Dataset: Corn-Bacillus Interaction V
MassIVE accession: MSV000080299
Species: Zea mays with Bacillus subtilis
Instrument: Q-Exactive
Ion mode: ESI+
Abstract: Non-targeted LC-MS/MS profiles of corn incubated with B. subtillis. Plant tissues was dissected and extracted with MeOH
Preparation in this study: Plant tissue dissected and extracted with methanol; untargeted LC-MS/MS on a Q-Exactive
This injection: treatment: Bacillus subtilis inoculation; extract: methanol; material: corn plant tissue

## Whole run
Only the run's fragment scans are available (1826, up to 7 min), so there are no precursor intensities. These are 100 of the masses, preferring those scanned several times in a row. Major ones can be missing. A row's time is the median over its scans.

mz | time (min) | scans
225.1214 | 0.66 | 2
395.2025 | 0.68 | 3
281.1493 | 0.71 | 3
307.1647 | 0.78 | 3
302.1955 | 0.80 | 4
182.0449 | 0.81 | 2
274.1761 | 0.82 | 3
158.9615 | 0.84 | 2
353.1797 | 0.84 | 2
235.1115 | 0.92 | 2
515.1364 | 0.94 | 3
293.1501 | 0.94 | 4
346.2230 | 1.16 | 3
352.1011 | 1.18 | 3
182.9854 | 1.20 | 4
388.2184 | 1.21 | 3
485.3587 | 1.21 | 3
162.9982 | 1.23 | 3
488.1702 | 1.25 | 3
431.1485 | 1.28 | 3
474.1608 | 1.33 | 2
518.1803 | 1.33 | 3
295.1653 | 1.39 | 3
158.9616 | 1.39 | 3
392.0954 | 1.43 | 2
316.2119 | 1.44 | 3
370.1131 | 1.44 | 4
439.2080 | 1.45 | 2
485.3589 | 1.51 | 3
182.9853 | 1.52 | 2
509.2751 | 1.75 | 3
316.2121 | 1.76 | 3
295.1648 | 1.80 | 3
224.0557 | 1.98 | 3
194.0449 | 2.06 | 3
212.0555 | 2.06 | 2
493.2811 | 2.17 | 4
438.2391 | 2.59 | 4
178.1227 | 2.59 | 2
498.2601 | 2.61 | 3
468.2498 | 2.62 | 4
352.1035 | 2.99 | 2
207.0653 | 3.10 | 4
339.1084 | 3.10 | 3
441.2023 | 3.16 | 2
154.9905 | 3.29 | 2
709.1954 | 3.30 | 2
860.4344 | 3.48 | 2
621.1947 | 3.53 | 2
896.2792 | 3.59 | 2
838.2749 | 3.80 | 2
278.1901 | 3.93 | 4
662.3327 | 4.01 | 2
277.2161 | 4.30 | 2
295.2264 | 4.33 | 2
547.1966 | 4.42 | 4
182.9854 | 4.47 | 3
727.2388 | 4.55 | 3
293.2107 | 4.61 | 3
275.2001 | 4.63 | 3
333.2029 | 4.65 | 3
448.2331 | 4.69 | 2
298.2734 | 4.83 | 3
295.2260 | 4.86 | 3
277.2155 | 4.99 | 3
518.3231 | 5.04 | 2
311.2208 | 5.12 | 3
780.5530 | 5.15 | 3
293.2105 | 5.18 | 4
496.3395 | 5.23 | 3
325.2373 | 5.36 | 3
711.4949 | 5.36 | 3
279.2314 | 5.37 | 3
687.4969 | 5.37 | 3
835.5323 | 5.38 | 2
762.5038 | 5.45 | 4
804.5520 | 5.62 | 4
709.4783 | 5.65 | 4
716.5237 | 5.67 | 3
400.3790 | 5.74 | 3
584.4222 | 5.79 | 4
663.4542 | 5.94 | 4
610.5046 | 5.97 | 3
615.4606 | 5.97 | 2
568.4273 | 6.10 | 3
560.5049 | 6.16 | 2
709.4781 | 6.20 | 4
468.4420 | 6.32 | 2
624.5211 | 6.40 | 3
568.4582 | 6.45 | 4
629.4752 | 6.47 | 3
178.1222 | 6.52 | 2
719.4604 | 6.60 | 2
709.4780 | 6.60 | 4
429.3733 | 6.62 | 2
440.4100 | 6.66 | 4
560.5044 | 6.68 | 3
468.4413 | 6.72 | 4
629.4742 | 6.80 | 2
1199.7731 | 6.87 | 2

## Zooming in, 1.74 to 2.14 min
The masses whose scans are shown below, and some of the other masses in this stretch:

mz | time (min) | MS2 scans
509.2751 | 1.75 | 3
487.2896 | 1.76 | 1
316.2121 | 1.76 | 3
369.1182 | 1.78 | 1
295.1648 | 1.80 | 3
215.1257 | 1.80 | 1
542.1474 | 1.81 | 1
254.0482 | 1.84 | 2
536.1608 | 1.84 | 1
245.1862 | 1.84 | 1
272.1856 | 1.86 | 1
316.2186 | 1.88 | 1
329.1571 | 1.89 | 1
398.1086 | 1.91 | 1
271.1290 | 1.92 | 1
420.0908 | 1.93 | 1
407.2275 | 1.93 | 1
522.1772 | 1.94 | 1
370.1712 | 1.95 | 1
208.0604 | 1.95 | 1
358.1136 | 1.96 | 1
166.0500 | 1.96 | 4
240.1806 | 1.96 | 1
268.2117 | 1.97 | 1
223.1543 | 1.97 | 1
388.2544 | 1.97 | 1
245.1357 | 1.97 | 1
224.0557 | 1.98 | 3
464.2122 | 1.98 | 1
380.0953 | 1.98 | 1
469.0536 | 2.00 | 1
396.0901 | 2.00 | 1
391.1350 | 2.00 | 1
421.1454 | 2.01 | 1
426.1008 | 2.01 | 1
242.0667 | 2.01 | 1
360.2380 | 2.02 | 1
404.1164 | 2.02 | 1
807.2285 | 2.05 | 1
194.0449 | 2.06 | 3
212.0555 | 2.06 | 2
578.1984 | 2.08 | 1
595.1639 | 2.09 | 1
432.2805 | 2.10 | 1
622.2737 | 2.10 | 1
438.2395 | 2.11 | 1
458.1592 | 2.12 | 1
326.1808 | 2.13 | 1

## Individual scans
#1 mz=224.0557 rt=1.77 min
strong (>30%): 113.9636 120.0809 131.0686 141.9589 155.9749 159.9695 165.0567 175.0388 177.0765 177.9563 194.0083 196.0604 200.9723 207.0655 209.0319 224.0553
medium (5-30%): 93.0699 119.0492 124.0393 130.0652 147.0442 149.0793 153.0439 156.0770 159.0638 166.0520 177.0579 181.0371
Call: The ion is C10H10NO5+. This scan alone may not settle the call. Some main peaks are unassigned, so the spectrum may be mixed.

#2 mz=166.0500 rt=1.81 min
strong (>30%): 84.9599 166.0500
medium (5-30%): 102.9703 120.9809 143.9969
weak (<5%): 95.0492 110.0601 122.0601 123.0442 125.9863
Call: Likely calcium adduct ion: CaC2H12N3O3+.

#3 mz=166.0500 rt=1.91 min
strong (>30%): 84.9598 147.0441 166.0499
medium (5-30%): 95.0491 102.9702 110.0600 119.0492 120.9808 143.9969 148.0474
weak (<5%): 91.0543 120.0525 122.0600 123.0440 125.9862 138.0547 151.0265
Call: The ion is C8H8NO3+. Possibly formed in the source. Some main peaks are unassigned, so the spectrum may be mixed.

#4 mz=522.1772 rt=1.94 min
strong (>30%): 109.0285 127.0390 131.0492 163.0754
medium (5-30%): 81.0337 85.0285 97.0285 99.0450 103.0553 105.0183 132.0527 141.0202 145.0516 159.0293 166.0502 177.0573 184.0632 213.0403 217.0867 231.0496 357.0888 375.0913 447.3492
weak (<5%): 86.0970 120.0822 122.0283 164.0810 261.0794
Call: Fragments with one fitting formula: 105.0183 C3H5O4+, 99.0450 C5H7O2+, 85.0285 C4H5O2+, 81.0337 C5H5O+.

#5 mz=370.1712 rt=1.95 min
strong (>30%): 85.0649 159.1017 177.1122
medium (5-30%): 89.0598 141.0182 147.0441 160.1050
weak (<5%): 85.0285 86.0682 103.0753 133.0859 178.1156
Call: Likely formula C14H24O10 ([M+NH4]+, ion C14H28NO10+).
Annotated peaks: 177.1122 = C8H17O4+ (C6H11NO6 lost) | 159.1017 = C8H15O3+ | 147.0441 = C9H7O2+ | 141.0182 = C6H5O4+ | 133.0859 = C6H13O3+ | 103.0753 = C5H11O2+ | 89.0598 = C4H9O2+ | 85.0649 = C5H9O+

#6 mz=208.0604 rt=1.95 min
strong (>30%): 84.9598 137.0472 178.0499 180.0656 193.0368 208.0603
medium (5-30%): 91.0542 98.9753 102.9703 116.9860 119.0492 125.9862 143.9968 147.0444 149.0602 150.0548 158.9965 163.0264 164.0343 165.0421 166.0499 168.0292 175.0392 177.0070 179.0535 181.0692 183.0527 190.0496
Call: Likely formula C10H9NO4 ([M+H]+, ion C10H10NO4+).
Annotated peaks: 208.0603 = C10H10NO4+ (precursor) | 193.0368 = C9H7NO4+• | 190.0496 = C10H8NO3+ (H2O lost) | 183.0527 = C8H9NO4+• | 180.0656 = C9H10NO3+ (CO lost) | 178.0499 = C9H8NO3+ (CH2O lost) | 168.0292 = C7H6NO4+ (C3H4 lost) | 166.0499 = C8H8NO3+ (C2H2O lost) | 165.0421 = C8H7NO3+• | 164.0343 = C8H6NO3+ (C2H4O lost) | 163.0264 = C8H5NO3+• | 150.0548 = C8H8NO2+ (C2H2O2 lost) | 149.0602 = C9H9O2+ (CHNO2 lost) | 147.0444 = C9H7O2+ (CH3NO2 lost) | 137.0472 = C7H7NO2+• | 119.0492 = C8H7O+ (C2H3NO3 lost) | 91.0542 = C7H7+ (C3H3NO4 lost)
Candidates for C10H9NO4 [M+H]+, with the chance of each: 4,5-dimethoxy-1H-indole-2,3-dione, COc1ccc2c(c1OC)C(=O)C(=O)N2, p=11% | 4,7-dimethoxy-1H-indole-2,3-dione, COc1ccc(OC)c2c1NC(=O)C2=O, p=9% | 4,6-dimethoxy-1H-indole-2,3-dione, COc1cc2c(c(OC)c1)C(=O)C(=O)N2, p=5% | something else, p=75%

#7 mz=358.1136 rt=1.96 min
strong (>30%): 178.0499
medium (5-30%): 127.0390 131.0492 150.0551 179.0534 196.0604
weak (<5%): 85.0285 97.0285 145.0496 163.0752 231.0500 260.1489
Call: [M+H]+ of C15H19NO9; probably HMBOA + O-Hex, COc1ccc2c(c1)OC(OC1OC(CO)C(O)C(O)C1O)C(=O)N2 or a near isomer.
Annotated peaks: 196.0604 = C9H10NO4+ (C6H10O5 lost) | 178.0499 = C9H8NO3+ (C6H12O6 lost) | 150.0551 = C8H8NO2+ | 131.0492 = C9H7O+ | 127.0390 = C6H7O3+

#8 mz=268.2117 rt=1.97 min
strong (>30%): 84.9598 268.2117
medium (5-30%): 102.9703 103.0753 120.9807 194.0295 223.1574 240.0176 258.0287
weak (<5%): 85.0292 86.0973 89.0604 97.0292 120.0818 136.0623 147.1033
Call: Best ion formula, uncertain: C12H30NO5+. This scan alone may not settle the call. Some main peaks are unassigned, so the spectrum may be mixed.

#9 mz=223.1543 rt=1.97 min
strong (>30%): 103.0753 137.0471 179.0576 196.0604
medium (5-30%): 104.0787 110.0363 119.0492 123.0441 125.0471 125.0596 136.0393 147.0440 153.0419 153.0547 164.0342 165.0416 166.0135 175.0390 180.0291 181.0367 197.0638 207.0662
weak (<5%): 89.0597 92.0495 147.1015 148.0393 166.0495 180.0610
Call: [M+H]+ of C10H22O5; probably Tetraglyme, COCCOCCOCCOCCOC or a near isomer. Some main peaks are unassigned, so the spectrum may be mixed.

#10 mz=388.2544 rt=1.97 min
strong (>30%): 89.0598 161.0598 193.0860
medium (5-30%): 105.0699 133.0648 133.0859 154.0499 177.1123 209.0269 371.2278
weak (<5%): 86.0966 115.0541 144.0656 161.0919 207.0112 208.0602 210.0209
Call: Tentatively Octaethylene glycol, OCCOCCOCCOCCOCCOCCOCCOCCO (C16H34O9, [M+NH4]+). This scan alone may not settle the call.
Annotated peaks: 371.2278 = C16H35O9+ (NH3 lost) | 193.0860 = C11H13O3+ | 177.1123 = C8H17O4+ | 161.0598 = C10H9O2+ | 154.0499 = C7H8NO3+ | 133.0859 = C6H13O3+ | 133.0648 = C9H9O+ | 105.0699 = C8H9+ | 89.0598 = C4H9O2+
Candidates for C16H34O9 [M+NH4]+, with the chance of each: Octaethylene glycol, OCCOCCOCCOCCOCCOCCOCCOCCO, p=56% | something else, p=44%

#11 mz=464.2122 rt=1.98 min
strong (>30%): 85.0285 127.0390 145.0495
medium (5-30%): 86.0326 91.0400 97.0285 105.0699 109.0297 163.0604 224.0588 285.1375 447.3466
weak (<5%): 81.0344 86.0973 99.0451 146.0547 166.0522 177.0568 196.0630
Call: Likely formula C20H30O11 ([M+NH4]+, ion C20H34NO11+).
Annotated peaks: 163.0604 = C6H11O5+ | 145.0495 = C6H9O4+ | 127.0390 = C6H7O3+ | 105.0699 = C8H9+ | 97.0285 = C5H5O2+ | 91.0400 = C3H7O3+ | 85.0285 = C4H5O2+ | 81.0344 = C5H5O+
Candidates for C20H30O11 [M+NH4]+, with the chance of each: OCC1OC(OCC2OC(OCCc3ccccc3)C(O)C(O)C2O)C(O)C(O)C1O, p=13% | Phenethyl sophoroside, OCC1OC(OC2C(OCCc3ccccc3)OC(CO)C(O)C2O)C(O)C(O)C1O, p=7% | something else, p=80%

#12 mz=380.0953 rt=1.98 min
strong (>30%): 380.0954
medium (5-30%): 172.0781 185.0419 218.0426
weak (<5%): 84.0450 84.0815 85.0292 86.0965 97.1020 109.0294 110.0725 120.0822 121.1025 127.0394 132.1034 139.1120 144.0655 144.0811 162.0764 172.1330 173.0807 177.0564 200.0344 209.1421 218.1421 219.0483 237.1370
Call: Elutes with scan 7, and together they fit one molecule, C15H19NO9, as [M+H]+ there and [M+Na]+ here. That would make the ion C15H19NNaO9+.
Annotated peaks: 380.0954 = C15H19NNaO9+ (precursor) | 218.0426 = C9H9NNaO4+ (C6H10O5 lost) | 200.0344 = C11H6NO3+ | 185.0419 = C6H10NaO5+ (C9H9NO4 lost) | 162.0764 = C6H12NO4+ | 144.0811 = C10H10N+ | 144.0655 = C6H10NO3+ | 139.1120 = C9H15O+ | 127.0394 = C6H7O3+ | 86.0965 = C5H12N+ | 84.0815 = C5H10N+

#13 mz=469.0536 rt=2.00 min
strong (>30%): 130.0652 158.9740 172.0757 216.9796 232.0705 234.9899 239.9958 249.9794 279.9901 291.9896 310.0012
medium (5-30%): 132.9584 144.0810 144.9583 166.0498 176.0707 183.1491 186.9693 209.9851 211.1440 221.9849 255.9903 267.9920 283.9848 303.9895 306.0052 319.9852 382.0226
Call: Reads as metal adduct ion.

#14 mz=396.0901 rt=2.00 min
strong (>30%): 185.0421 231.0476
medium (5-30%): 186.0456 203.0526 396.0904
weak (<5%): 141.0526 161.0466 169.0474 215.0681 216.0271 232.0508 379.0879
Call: [M+Na]+ of C15H19NO10; probably DIMBOA + O-Hex, COc1ccc2c(c1)OC(OC1OC(CO)C(O)C(O)C1O)C(=O)N2O or a near isomer.
Annotated peaks: 396.0904 = C15H19NNaO10+ (precursor) | 231.0476 = C7H12NaO7+ (C8H7NO3 lost) | 203.0526 = C6H12NaO6+ (C9H7NO4 lost) | 185.0421 = C6H10NaO5+

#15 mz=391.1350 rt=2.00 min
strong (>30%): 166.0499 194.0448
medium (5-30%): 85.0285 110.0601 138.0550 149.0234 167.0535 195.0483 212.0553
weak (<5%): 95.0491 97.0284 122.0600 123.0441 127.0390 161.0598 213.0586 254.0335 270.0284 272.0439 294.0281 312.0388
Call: Appears at about the same time as scan 14, and the two masses fit one molecule, C15H19NO10, as [M+Na]+ there and [M+NH4]+ here. DIMBOA + O-Hex, COc1ccc2c(c1)OC(OC1OC(CO)C(O)C(O)C1O)C(=O)N2O or a close isomer (C15H19NO10, [M+NH4]+). Class: Organooxygen compounds.
Annotated peaks: 212.0553 = C9H10NO5+ (C6H13NO5 lost) | 194.0448 = C9H8NO4+ (C6H15NO6 lost) | 166.0499 = C8H8NO3+ | 149.0234 = C8H5O3+ | 138.0550 = C7H8NO2+ | 123.0441 = C7H7O2+ | 110.0601 = C6H8NO+ | 95.0491 = C6H7O+ | 85.0285 = C4H5O2+

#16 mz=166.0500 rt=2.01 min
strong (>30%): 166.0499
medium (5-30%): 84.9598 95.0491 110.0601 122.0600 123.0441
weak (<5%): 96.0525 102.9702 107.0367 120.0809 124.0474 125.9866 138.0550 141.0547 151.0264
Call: The ion is C8H8NO3+. Class: Benzoxazoles. Possibly formed in the source.
Annotated peaks: 166.0499 = C8H8NO3+ (precursor) | 151.0264 = C7H5NO3+• | 138.0550 = C7H8NO2+ (CO lost) | 123.0441 = C7H7O2+ (HNCO lost) | 122.0600 = C7H8NO+ (CO2 lost) | 110.0601 = C6H8NO+ (C2O2 lost) | 95.0491 = C6H7O+ (C2HNO2 lost)

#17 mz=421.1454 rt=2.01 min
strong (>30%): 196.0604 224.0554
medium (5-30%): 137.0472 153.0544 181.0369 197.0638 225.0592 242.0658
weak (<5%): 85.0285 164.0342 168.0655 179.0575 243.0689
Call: [M+NH4]+ of C16H21NO11; probably COc1ccc2c(c1OC)OC(OC1OC(CO)C(O)C(O)C1O)C(=O)N2O or a near isomer. Class: Organooxygen compounds.
Annotated peaks: 242.0658 = C10H12NO6+ (C6H13NO5 lost) | 224.0554 = C10H10NO5+ (C6H15NO6 lost) | 196.0604 = C9H10NO4+ | 181.0369 = C8H7NO4+• | 153.0544 = C8H9O3+

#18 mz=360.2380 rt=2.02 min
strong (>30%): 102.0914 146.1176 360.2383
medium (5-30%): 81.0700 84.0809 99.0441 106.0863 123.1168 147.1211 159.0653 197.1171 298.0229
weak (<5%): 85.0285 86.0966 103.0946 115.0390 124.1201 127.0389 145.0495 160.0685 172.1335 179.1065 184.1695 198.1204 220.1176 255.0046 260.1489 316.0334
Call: Likely formula C18H33NO6 ([M+H]+, ion C18H34NO6+).
Annotated peaks: 360.2383 = C18H34NO6+ (precursor) | 260.1489 = C12H22NO5+ (C6H12O lost) | 197.1171 = C11H17O3+ (C7H17NO3 lost) | 159.0653 = C7H11O4+ | 146.1176 = C7H16NO2+ | 127.0389 = C6H7O3+ | 123.1168 = C9H15+ | 115.0390 = C5H7O3+ | 106.0863 = C4H12NO2+ | 102.0914 = C5H12NO+ | 99.0441 = C5H7O2+ | 85.0285 = C4H5O2+ | 84.0809 = C5H10N+ | 81.0700 = C6H9+
Candidates for C18H33NO6 [M+H]+, with the chance of each: COC(=O)CCC(=O)OC1CC(C)(C)N(OCC(C)(C)O)C(C)(C)C1, p=4% | CC(C)(O)CON1C(C)(C)CC(OC(=O)CCCC(=O)O)CC1(C)C, p=3% | CC1(C)CC(O)CC(C)(C)N1CCOCCOC(=O)CCCC(=O)O (in silico), p=3% | something else, p=90%

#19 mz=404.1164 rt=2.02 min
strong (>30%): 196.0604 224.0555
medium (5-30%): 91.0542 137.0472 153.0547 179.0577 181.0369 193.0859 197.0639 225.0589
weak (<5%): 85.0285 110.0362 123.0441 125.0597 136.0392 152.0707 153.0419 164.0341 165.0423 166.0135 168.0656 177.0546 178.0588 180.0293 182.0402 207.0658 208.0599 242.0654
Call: Tentatively COc1ccc2c(c1OC)OC(OC1OC(CO)C(O)C(O)C1O)C(=O)N2O or a related isomer (C16H21NO11, [M+H]+). Class: Organooxygen compounds.
Annotated peaks: 242.0654 = C10H12NO6+ (C6H10O5 lost) | 224.0555 = C10H10NO5+ (C6H12O6 lost) | 207.0658 = C11H11O4+ (C5H11NO7 lost) | 196.0604 = C9H10NO4+ | 193.0859 = C11H13O3+ | 181.0369 = C8H7NO4+• | 168.0656 = C8H10NO3+ | 153.0547 = C8H9O3+ | 137.0472 = C7H7NO2+• | 91.0542 = C7H7+

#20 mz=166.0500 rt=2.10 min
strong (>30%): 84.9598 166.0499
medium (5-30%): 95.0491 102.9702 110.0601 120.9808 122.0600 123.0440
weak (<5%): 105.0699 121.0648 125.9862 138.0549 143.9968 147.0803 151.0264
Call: Likely calcium adduct ion: CaC2H12N3O3+.

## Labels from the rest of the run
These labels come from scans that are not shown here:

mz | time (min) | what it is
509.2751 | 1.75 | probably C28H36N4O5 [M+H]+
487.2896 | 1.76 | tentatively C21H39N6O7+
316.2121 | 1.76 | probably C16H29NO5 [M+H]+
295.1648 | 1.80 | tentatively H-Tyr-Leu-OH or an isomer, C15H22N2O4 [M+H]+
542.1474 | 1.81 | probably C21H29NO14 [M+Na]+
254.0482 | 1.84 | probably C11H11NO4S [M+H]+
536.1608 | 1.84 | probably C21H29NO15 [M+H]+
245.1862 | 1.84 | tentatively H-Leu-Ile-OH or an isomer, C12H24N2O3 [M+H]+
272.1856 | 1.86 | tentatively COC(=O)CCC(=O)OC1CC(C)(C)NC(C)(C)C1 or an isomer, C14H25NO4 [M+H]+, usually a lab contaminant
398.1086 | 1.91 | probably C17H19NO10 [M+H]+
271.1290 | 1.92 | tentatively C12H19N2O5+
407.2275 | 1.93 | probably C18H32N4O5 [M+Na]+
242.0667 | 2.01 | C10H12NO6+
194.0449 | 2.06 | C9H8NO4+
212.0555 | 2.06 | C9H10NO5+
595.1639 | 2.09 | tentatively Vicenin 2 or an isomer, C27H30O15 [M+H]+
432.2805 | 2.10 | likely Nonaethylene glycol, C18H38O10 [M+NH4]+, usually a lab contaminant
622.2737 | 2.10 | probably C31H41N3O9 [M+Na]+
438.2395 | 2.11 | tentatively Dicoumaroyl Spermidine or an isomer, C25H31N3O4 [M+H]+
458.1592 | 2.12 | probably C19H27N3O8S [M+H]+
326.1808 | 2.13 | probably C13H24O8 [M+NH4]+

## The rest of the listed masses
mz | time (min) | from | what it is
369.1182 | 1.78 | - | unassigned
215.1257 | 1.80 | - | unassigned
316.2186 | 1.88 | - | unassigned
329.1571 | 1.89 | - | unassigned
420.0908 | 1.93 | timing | probably [M+Na]+ of the molecule that gives 398.1086 (C17H19NO10)
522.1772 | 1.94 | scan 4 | unassigned
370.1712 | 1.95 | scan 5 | probably C14H24O10 [M+NH4]+
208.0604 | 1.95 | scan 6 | probably C10H9NO4 [M+H]+
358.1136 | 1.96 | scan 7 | likely HMBOA + O-Hex or an isomer, C15H19NO9 [M+H]+
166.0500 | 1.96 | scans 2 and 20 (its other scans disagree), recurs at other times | probably a calcium adduct ion (perhaps background, or a peak's tail)
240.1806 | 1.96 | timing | probably [M+NH4]+ of the molecule that gives 223.1543 (likely Tetraglyme or an isomer), usually a lab contaminant
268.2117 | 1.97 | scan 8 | tentatively C12H30NO5+ (the spectrum may be mixed)
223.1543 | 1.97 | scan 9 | likely Tetraglyme or an isomer, C10H22O5 [M+H]+ (the spectrum may be mixed), usually a lab contaminant
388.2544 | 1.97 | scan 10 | tentatively Octaethylene glycol, C16H34O9 [M+NH4]+, usually a lab contaminant
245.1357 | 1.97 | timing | probably [M+Na]+ of the molecule that gives 223.1543 (likely Tetraglyme or an isomer), usually a lab contaminant
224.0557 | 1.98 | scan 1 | probably C10H10NO5+ (the spectrum may be mixed)
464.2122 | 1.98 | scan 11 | probably C20H30O11 [M+NH4]+
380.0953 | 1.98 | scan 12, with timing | probably [M+Na]+ of the molecule that gives 358.1136 (likely HMBOA + O-Hex or an isomer)
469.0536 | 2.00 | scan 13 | probably a metal adduct ion
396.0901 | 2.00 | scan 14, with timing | probably [M+Na]+ of the molecule that gives 391.1350 (DIMBOA + O-Hex or an isomer)
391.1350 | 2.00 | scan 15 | DIMBOA + O-Hex or an isomer, C15H19NO10 [M+NH4]+
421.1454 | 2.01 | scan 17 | likely COc1ccc2c(c1OC)OC(OC1OC(CO)C(O)C(O)C1O)C(=O)N2O or an isomer, C16H21NO11 [M+NH4]+
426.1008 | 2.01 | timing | probably [M+Na]+ of the molecule that gives 421.1454 (C16H21NO11)
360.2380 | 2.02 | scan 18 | probably C18H33NO6 [M+H]+
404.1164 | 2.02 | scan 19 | tentatively COc1ccc2c(c1OC)OC(OC1OC(CO)C(O)C(O)C1O)C(=O)N2O or an isomer, C16H21NO11 [M+H]+
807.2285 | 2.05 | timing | probably [2M+H]+ of the molecule that gives 421.1454 (C16H21NO11)
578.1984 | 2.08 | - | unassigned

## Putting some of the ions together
- At 1.91 min, 2 masses probably come from one molecule, C17H19NO10: 398.1086 [M+H]+ and 420.0908 [M+Na]+.
- At 1.96 min, 2 masses probably come from one molecule, likely HMBOA + O-Hex or an isomer (C15H19NO9): 358.1136 [M+H]+ and 380.0953 [M+Na]+.
- At 1.97 min, 3 masses probably come from one molecule, likely Tetraglyme or an isomer (C10H22O5), usually a lab contaminant: 223.1543 [M+H]+, 245.1357 [M+Na]+ and 240.1806 [M+NH4]+.
- At 2.00 min, 2 masses probably come from one molecule, DIMBOA + O-Hex or an isomer (C15H19NO10): 391.1350 [M+NH4]+ and 396.0901 [M+Na]+.
- At 2.01 min, 3 masses probably come from one molecule, likely COc1ccc2c(c1OC)OC(OC1OC(CO)C(O)C(O)C1O)C(=O)N2O or an isomer (C16H21NO11): 421.1454 [M+NH4]+, 426.1008 [M+Na]+ and 807.2285 [2M+H]+.